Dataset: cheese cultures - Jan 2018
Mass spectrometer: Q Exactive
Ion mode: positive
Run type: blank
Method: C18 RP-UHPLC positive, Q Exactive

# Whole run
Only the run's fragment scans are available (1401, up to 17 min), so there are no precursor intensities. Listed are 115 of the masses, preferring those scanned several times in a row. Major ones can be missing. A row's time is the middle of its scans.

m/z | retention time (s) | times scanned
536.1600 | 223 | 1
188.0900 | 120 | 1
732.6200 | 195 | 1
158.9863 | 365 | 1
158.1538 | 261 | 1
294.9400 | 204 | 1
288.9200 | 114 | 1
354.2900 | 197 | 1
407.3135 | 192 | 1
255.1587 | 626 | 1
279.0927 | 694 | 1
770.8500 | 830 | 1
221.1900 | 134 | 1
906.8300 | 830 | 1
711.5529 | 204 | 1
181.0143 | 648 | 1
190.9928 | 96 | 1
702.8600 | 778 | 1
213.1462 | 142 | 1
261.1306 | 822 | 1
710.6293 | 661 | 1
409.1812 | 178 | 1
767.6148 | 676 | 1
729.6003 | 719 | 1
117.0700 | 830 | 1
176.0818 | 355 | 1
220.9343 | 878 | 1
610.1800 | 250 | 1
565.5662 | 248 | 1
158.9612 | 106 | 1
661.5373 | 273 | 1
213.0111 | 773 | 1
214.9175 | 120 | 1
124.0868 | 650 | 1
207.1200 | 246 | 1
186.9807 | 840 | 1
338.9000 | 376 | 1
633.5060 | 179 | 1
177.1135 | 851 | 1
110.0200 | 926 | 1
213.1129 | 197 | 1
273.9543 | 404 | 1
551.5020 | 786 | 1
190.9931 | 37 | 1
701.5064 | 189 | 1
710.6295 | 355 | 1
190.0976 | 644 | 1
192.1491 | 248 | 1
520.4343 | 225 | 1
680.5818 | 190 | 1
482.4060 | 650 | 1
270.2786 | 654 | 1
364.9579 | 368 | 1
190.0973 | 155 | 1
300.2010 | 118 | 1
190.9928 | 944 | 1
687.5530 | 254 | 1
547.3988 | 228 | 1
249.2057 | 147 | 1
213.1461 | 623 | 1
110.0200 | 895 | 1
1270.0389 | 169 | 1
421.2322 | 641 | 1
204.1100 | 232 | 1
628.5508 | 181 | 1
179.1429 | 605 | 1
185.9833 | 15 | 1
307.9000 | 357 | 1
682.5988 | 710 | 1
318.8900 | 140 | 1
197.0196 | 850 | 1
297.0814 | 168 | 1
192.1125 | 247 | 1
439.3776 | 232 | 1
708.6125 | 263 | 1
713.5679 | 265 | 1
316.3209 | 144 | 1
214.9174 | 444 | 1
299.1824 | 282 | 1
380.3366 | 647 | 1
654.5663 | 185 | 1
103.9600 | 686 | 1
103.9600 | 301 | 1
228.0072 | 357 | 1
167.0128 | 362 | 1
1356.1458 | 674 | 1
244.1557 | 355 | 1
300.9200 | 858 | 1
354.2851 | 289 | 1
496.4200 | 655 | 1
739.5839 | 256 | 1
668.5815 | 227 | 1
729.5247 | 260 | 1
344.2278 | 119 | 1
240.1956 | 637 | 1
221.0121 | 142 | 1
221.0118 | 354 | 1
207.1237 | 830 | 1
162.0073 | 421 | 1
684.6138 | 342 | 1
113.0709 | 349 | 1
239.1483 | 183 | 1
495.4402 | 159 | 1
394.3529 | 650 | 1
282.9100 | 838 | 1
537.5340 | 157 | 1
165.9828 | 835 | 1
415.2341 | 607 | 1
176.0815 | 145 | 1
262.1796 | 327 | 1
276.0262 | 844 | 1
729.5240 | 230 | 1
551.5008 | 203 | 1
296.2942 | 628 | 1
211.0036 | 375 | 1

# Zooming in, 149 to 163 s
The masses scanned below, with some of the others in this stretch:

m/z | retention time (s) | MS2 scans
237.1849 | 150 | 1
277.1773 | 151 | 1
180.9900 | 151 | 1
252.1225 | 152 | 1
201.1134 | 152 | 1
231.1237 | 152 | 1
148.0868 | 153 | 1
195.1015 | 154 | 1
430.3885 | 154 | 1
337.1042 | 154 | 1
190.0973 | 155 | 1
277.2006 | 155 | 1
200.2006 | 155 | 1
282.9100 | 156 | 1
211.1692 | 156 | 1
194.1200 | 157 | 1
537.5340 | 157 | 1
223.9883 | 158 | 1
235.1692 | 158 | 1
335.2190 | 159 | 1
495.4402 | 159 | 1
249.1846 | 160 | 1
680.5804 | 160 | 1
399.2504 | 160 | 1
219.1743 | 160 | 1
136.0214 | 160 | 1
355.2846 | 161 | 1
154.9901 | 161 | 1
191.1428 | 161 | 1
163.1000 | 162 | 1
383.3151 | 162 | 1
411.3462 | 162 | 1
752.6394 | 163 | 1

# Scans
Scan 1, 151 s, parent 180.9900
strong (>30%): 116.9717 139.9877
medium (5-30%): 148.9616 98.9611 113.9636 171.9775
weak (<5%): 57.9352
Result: Reads as inorganic or metal-containing ion. Estimated probability 0.80.

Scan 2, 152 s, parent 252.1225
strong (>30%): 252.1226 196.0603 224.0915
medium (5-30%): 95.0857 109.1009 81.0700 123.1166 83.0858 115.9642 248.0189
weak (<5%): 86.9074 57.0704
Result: Tentatively CCOC(=O)c1cc(C(=O)OCC)c(C)nc1C or a related isomer (C13H17NO4, [M+H]+). Estimated probability 0.52. Class: Pyridines and derivatives.
Chance of each structure for C13H17NO4 [M+H]+:
- 0.41 CCOC(=O)c1cc(C(=O)OCC)c(C)nc1C
- 0.08 diethyl 2-ethylpyridine-3,5-dicarboxylate, CCOC(=O)c1cnc(CC)c(C(=O)OCC)c1
- 0.51 none of these
Peaks:
- 252.1226 C13H18NO4+ (precursor)
- 224.0915 C11H14NO4+ loss of C2H4
- 196.0603 C9H10NO4+ loss of C4H8
- 123.1166 C9H15+
- 109.1009 C8H13+
- 95.0857 C7H11+
- 83.0858 C6H11+
- 81.0700 C6H9+
- 57.0704 C4H9+

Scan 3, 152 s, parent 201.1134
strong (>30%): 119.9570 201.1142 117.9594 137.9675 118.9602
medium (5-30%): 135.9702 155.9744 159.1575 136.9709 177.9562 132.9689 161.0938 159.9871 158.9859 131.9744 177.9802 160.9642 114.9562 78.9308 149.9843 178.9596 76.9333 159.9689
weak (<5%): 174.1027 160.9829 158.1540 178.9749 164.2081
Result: Reads as inorganic or metal-containing ion. Estimated probability 0.80.

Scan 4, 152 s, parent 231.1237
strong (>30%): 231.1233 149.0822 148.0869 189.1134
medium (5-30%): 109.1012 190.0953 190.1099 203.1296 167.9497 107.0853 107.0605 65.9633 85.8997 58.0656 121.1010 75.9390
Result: Ion formula probably C12H15N4O+. Estimated probability 0.64.
Peaks:
- 231.1233 C12H15N4O+ (precursor)
- 203.1296 C11H15N4+ loss of CO
- 189.1134 C10H13N4+ loss of C2H2O
- 149.0822 C7H9N4+ loss of C5H6O
- 148.0869 C8H10N3+ loss of C4H5NO
- 121.1010 C9H13+
- 109.1012 C8H13+
- 107.0853 C8H11+
- 107.0605 C6H7N2+
- 58.0656 C3H8N+

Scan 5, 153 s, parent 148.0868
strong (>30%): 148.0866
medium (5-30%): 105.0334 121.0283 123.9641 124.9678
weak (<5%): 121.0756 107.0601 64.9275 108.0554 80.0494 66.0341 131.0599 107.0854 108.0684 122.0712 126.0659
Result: The ion is C8H10N3+. This scan alone may not settle the call.

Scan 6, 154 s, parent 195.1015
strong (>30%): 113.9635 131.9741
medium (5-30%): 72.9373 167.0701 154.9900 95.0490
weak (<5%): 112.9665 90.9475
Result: Ion formula probably C11H15O3+. Some main peaks are unassigned, so the spectrum may be mixed.

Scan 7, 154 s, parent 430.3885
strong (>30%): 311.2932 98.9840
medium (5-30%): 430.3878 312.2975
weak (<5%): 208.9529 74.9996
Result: Tentatively bis(2-hydroxyethyl)-methyl-(2-octadecanoyloxyethyl)azanium, CCCCCCCCCCCCCCCCCC(=O)OCC[N+](C)(CCO)CCO or a related isomer (C25H52NO4, [M]+). This scan alone may not settle the call. Estimated probability 0.56.
Peaks:
- 430.3878 C25H52NO4+ (precursor)
- 311.2932 C20H39O2+

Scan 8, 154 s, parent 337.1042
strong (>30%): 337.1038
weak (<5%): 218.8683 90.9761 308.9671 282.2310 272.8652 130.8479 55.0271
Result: Ion formula probably C18H18NaO5+. This scan alone may not settle the call.

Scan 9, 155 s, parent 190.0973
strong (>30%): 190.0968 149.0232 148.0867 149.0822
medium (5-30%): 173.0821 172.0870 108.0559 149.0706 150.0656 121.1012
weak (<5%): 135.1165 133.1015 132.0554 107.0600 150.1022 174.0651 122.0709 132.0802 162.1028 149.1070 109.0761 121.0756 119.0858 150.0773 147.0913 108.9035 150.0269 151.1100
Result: The ion is C10H12N3O+. Estimated probability 1.00.
Peaks:
- 190.0968 C10H12N3O+ (precursor)
- 174.0651 C9H8N3O+ loss of CH4
- 172.0870 C10H10N3+ loss of H2O
- 162.1028 C9H12N3+ loss of CO
- 150.0656 C7H8N3O+ loss of C3H4
- 149.0706 C8H9N2O+ loss of C2H3N
- 148.0867 C8H10N3+ loss of C2H2O
- 147.0913 C9H11N2+ loss of HNCO
- 132.0802 C9H10N+ loss of CH2N2O
- 132.0554 C7H6N3+ loss of C3H6O
- 122.0709 C6H8N3+ loss of C4H4O
- 121.0756 C7H9N2+ loss of C3H3NO
- 119.0858 C9H11+ loss of CHN3O
- 109.0761 C6H9N2+ loss of C4H3NO
- 108.0559 C5H6N3+ loss of C5H6O
- 107.0600 C6H7N2+ loss of C4H5NO

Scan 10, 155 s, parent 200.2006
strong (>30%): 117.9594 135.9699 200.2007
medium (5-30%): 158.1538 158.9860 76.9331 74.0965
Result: C12H26NO+; most likely C12H25NO as [M+H]+. No structure assigned. Some main peaks are unassigned, so the spectrum may be mixed.

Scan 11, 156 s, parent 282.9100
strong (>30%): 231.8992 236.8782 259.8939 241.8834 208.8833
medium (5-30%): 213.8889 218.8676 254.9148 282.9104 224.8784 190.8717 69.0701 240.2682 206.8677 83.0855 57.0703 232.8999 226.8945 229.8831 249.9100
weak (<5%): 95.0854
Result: Reads as inorganic or metal-containing ion. Estimated probability 0.80.

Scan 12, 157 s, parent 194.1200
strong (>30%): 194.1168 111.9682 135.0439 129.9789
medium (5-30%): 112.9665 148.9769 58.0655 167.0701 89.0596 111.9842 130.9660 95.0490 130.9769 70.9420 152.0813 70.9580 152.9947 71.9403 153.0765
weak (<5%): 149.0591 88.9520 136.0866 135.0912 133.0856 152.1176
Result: Low-mass fragments fit 89.0596 C4H9O2+, 58.0655 C3H8N+. Possible markers: 89.0596 (polyethylene glycol unit).

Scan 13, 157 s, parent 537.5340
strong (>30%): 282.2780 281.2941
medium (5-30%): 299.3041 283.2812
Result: Tentatively N-[2-(hexadecanoylamino)ethyl]hexadecanamide, CCCCCCCCCCCCCCCC(=O)NCCNC(=O)CCCCCCCCCCCCCCC or a related isomer (C34H68N2O2, [M+H]+). Estimated probability 0.51.
Chance of each structure for C34H68N2O2 [M+H]+:
- 0.40 N-[2-(hexadecanoylamino)ethyl]hexadecanamide, CCCCCCCCCCCCCCCC(=O)NCCNC(=O)CCCCCCCCCCCCCCC
- 0.60 none of these
Peaks:
- 299.3041 C18H39N2O+
- 282.2780 C18H36NO+
- 281.2941 C18H37N2+

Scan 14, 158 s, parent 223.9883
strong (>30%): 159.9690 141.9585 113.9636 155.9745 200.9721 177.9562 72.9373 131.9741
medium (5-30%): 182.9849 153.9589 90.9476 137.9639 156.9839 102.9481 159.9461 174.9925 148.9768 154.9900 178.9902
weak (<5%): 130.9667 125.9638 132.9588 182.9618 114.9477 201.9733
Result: Reads as inorganic or metal-containing ion. Estimated probability 0.80.

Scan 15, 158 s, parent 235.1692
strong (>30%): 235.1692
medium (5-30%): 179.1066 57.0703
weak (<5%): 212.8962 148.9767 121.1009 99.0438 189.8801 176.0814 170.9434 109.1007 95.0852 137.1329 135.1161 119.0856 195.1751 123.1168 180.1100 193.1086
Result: Tentatively 3,5-Ditert-butyl-4-hydroxybenzaldehyde, CC(C)(C)c1cc(C=O)cc(C(C)(C)C)c1O or a related isomer (C15H22O2, [M+H]+). Estimated probability 0.55.
Chance of each structure for C15H22O2 [M+H]+:
- 0.42 3,5-Ditert-butyl-4-hydroxybenzaldehyde, CC(C)(C)c1cc(C=O)cc(C(C)(C)C)c1O
- 0.06 3,5-Di-tert-butylsalicylaldehyde, CC(C)(C)c1cc(C=O)c(O)c(C(C)(C)C)c1
- 0.52 none of these
Peaks:
- 235.1692 C15H23O2+ (precursor)
- 179.1066 C11H15O2+ loss of C4H8
- 137.1329 C10H17+ loss of C5H6O2
- 135.1161 C10H15+
- 123.1168 C9H15+
- 121.1009 C9H13+
- 119.0856 C9H11+
- 109.1007 C8H13+
- 99.0438 C5H7O2+
- 95.0852 C7H11+
- 57.0703 C4H9+

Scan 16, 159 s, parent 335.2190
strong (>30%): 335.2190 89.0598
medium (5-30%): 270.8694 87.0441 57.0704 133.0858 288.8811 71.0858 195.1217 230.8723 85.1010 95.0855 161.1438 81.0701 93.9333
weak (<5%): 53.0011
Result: Ion formula probably C20H31O4+. This spectrum alone may not be enough to confirm it. Estimated probability 0.62.
Peaks:
- 335.2190 C20H31O4+ (precursor)
- 95.0855 C7H11+
- 87.0441 C4H7O2+
- 85.1010 C6H13+
- 81.0701 C6H9+
- 71.0858 C5H11+
- 57.0704 C4H9+
- 53.0011 C3HO+

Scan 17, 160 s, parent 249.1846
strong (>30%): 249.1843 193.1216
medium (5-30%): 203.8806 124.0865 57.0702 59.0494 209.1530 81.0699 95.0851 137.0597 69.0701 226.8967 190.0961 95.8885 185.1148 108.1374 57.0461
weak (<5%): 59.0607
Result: C16H25O2+; most likely C16H24O2 as [M+H]+. No structure assigned. Estimated probability 0.72.
Chance of each structure for C16H24O2 [M+H]+:
- 0.39 3',5'-Bis(tert-butyl)-4'-hydroxyacetophenone, CC(=O)c1cc(C(C)(C)C)c(O)c(C(C)(C)C)c1
- 0.05 1,4-dimethoxy-2,3,5-trimethyl-6-(3-methylbut-3-enyl)benzene, C=C(C)CCc1c(C)c(OC)c(C)c(C)c1OC
- 0.03 7-tert-butyl-2,2,5-trimethyl-3,4-dihydrochromen-6-ol, Cc1c(O)c(C(C)(C)C)cc2c1CCC(C)(C)O2
- 0.53 none of these
Peaks:
- 249.1843 C16H25O2+ (precursor)
- 209.1530 C13H21O2+ loss of C3H4
- 193.1216 C12H17O2+ loss of C4H8
- 137.0597 C8H9O2+
- 95.0851 C7H11+
- 81.0699 C6H9+
- 69.0701 C5H9+
- 59.0494 C3H7O+
- 57.0702 C4H9+

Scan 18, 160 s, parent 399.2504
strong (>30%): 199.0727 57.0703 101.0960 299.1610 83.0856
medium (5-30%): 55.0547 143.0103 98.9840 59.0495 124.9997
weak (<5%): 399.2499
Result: Tentatively Tri(butoxyethyl)phosphate, CCCCOCCOP(=O)(OCCOCCCC)OCCOCCCC (C18H39O7P, [M+H]+). Estimated probability 0.50. Class: Organic phosphoric acids and derivatives.
Chance of each structure for C18H39O7P [M+H]+:
- 0.50 Tri(butoxyethyl)phosphate, CCCCOCCOP(=O)(OCCOCCCC)OCCOCCCC
- 0.50 none of these
Peaks:
- 399.2499 C18H40O7P+ (precursor)
- 299.1610 C12H28O6P+
- 199.0727 C6H16O5P+
- 143.0103 C2H8O5P+
- 124.9997 C2H6O4P+
- 101.0960 C6H13O+
- 98.9840 H4O4P+
- 83.0856 C6H11+
- 59.0495 C3H7O+
- 57.0703 C4H9+
- 55.0547 C4H7+

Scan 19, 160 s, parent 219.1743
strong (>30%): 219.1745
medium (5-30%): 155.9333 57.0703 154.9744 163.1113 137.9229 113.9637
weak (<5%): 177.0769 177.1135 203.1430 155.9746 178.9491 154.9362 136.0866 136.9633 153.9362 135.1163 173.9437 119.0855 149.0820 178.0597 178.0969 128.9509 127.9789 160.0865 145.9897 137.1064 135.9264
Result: C15H23O+; most likely C15H22O as [M+H]+. No structure assigned.

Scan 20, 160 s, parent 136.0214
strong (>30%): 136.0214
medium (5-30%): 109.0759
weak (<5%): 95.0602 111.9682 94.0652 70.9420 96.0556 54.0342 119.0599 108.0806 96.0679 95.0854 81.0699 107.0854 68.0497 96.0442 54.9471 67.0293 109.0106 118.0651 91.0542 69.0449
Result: Ion formula probably C7H6NS+. This spectrum alone may not be enough to confirm it.

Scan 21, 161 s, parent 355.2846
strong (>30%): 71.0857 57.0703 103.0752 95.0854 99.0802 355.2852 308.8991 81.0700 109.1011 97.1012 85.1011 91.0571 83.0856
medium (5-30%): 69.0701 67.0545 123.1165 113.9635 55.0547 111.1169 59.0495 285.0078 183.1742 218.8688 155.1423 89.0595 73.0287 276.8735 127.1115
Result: The ion is C21H39O4+. Estimated probability 1.00.
Peaks:
- 355.2852 C21H39O4+ (precursor)
- 183.1742 C12H23O+
- 155.1423 C10H19O+
- 127.1115 C8H15O+
- 123.1165 C9H15+
- 111.1169 C8H15+
- 109.1011 C8H13+
- 103.0752 C5H11O2+
- 99.0802 C6H11O+
- 97.1012 C7H13+
- 95.0854 C7H11+
- 85.1011 C6H13+
- 83.0856 C6H11+
- 81.0700 C6H9+
- 73.0287 C3H5O2+
- 71.0857 C5H11+
- 69.0701 C5H9+
- 67.0545 C5H7+
- 59.0495 C3H7O+
- 57.0703 C4H9+
- 55.0547 C4H7+

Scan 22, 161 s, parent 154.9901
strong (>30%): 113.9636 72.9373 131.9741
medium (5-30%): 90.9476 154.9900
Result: Reads as inorganic or metal-containing ion. Estimated probability 0.80.

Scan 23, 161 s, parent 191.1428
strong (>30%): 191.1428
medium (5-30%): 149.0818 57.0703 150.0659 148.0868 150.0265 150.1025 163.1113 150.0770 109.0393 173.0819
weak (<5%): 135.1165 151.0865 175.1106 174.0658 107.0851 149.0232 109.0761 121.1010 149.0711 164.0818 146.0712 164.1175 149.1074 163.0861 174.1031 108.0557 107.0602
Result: The ion is C13H19O+. This scan alone may not settle the call.

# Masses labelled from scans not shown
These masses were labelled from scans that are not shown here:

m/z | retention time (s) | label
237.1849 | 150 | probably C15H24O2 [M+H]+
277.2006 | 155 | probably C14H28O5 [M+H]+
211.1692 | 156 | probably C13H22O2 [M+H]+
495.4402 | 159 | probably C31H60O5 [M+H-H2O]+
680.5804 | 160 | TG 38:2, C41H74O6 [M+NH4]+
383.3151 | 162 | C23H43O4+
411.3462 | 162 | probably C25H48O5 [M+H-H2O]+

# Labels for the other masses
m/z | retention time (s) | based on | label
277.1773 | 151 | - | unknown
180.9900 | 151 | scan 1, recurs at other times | probably an inorganic or metal-containing ion (perhaps background, or a peak's tail)
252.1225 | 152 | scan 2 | tentatively CCOC(=O)c1cc(C(=O)OCC)c(C)nc1C or an isomer, C13H17NO4 [M+H]+
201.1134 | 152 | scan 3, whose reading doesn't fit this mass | unknown
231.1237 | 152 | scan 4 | tentatively C12H15N4O+
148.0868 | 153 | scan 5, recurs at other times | probably C8H10N3+ (perhaps background, or a peak's tail)
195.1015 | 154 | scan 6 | tentatively C11H15O3+ (the spectrum may be mixed)
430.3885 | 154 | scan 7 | tentatively bis(2-hydroxyethyl)-methyl-(2-octadecanoyloxyethyl)azanium or an isomer, C25H52NO4 [M]+, usually a lab contaminant
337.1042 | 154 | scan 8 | tentatively C18H18NaO5+
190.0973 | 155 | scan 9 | C10H12N3O+
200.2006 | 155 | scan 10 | probably C12H25NO [M+H]+ (the spectrum may be mixed)
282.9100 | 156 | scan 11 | probably an inorganic or metal-containing ion
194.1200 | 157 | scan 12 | unknown
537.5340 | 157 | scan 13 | tentatively N-[2-(hexadecanoylamino)ethyl]hexadecanamide or an isomer, C34H68N2O2 [M+H]+, usually a lab contaminant
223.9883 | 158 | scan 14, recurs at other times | probably an inorganic or metal-containing ion (perhaps background, or a peak's tail)
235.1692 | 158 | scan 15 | tentatively 3,5-Ditert-butyl-4-hydroxybenzaldehyde or an isomer, C15H22O2 [M+H]+, usually a lab contaminant
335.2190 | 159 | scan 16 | tentatively C20H31O4+
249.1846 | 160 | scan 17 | probably C16H24O2 [M+H]+
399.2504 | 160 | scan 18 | tentatively Tri(butoxyethyl)phosphate, C18H39O7P [M+H]+, usually a lab contaminant
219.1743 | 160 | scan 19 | probably C15H22O [M+H]+
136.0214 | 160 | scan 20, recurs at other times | tentatively C7H6NS+ (perhaps background, or a peak's tail)
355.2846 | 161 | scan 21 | C21H39O4+
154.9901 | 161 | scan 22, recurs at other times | probably an inorganic or metal-containing ion (perhaps background, or a peak's tail)
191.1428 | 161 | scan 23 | probably C13H19O+
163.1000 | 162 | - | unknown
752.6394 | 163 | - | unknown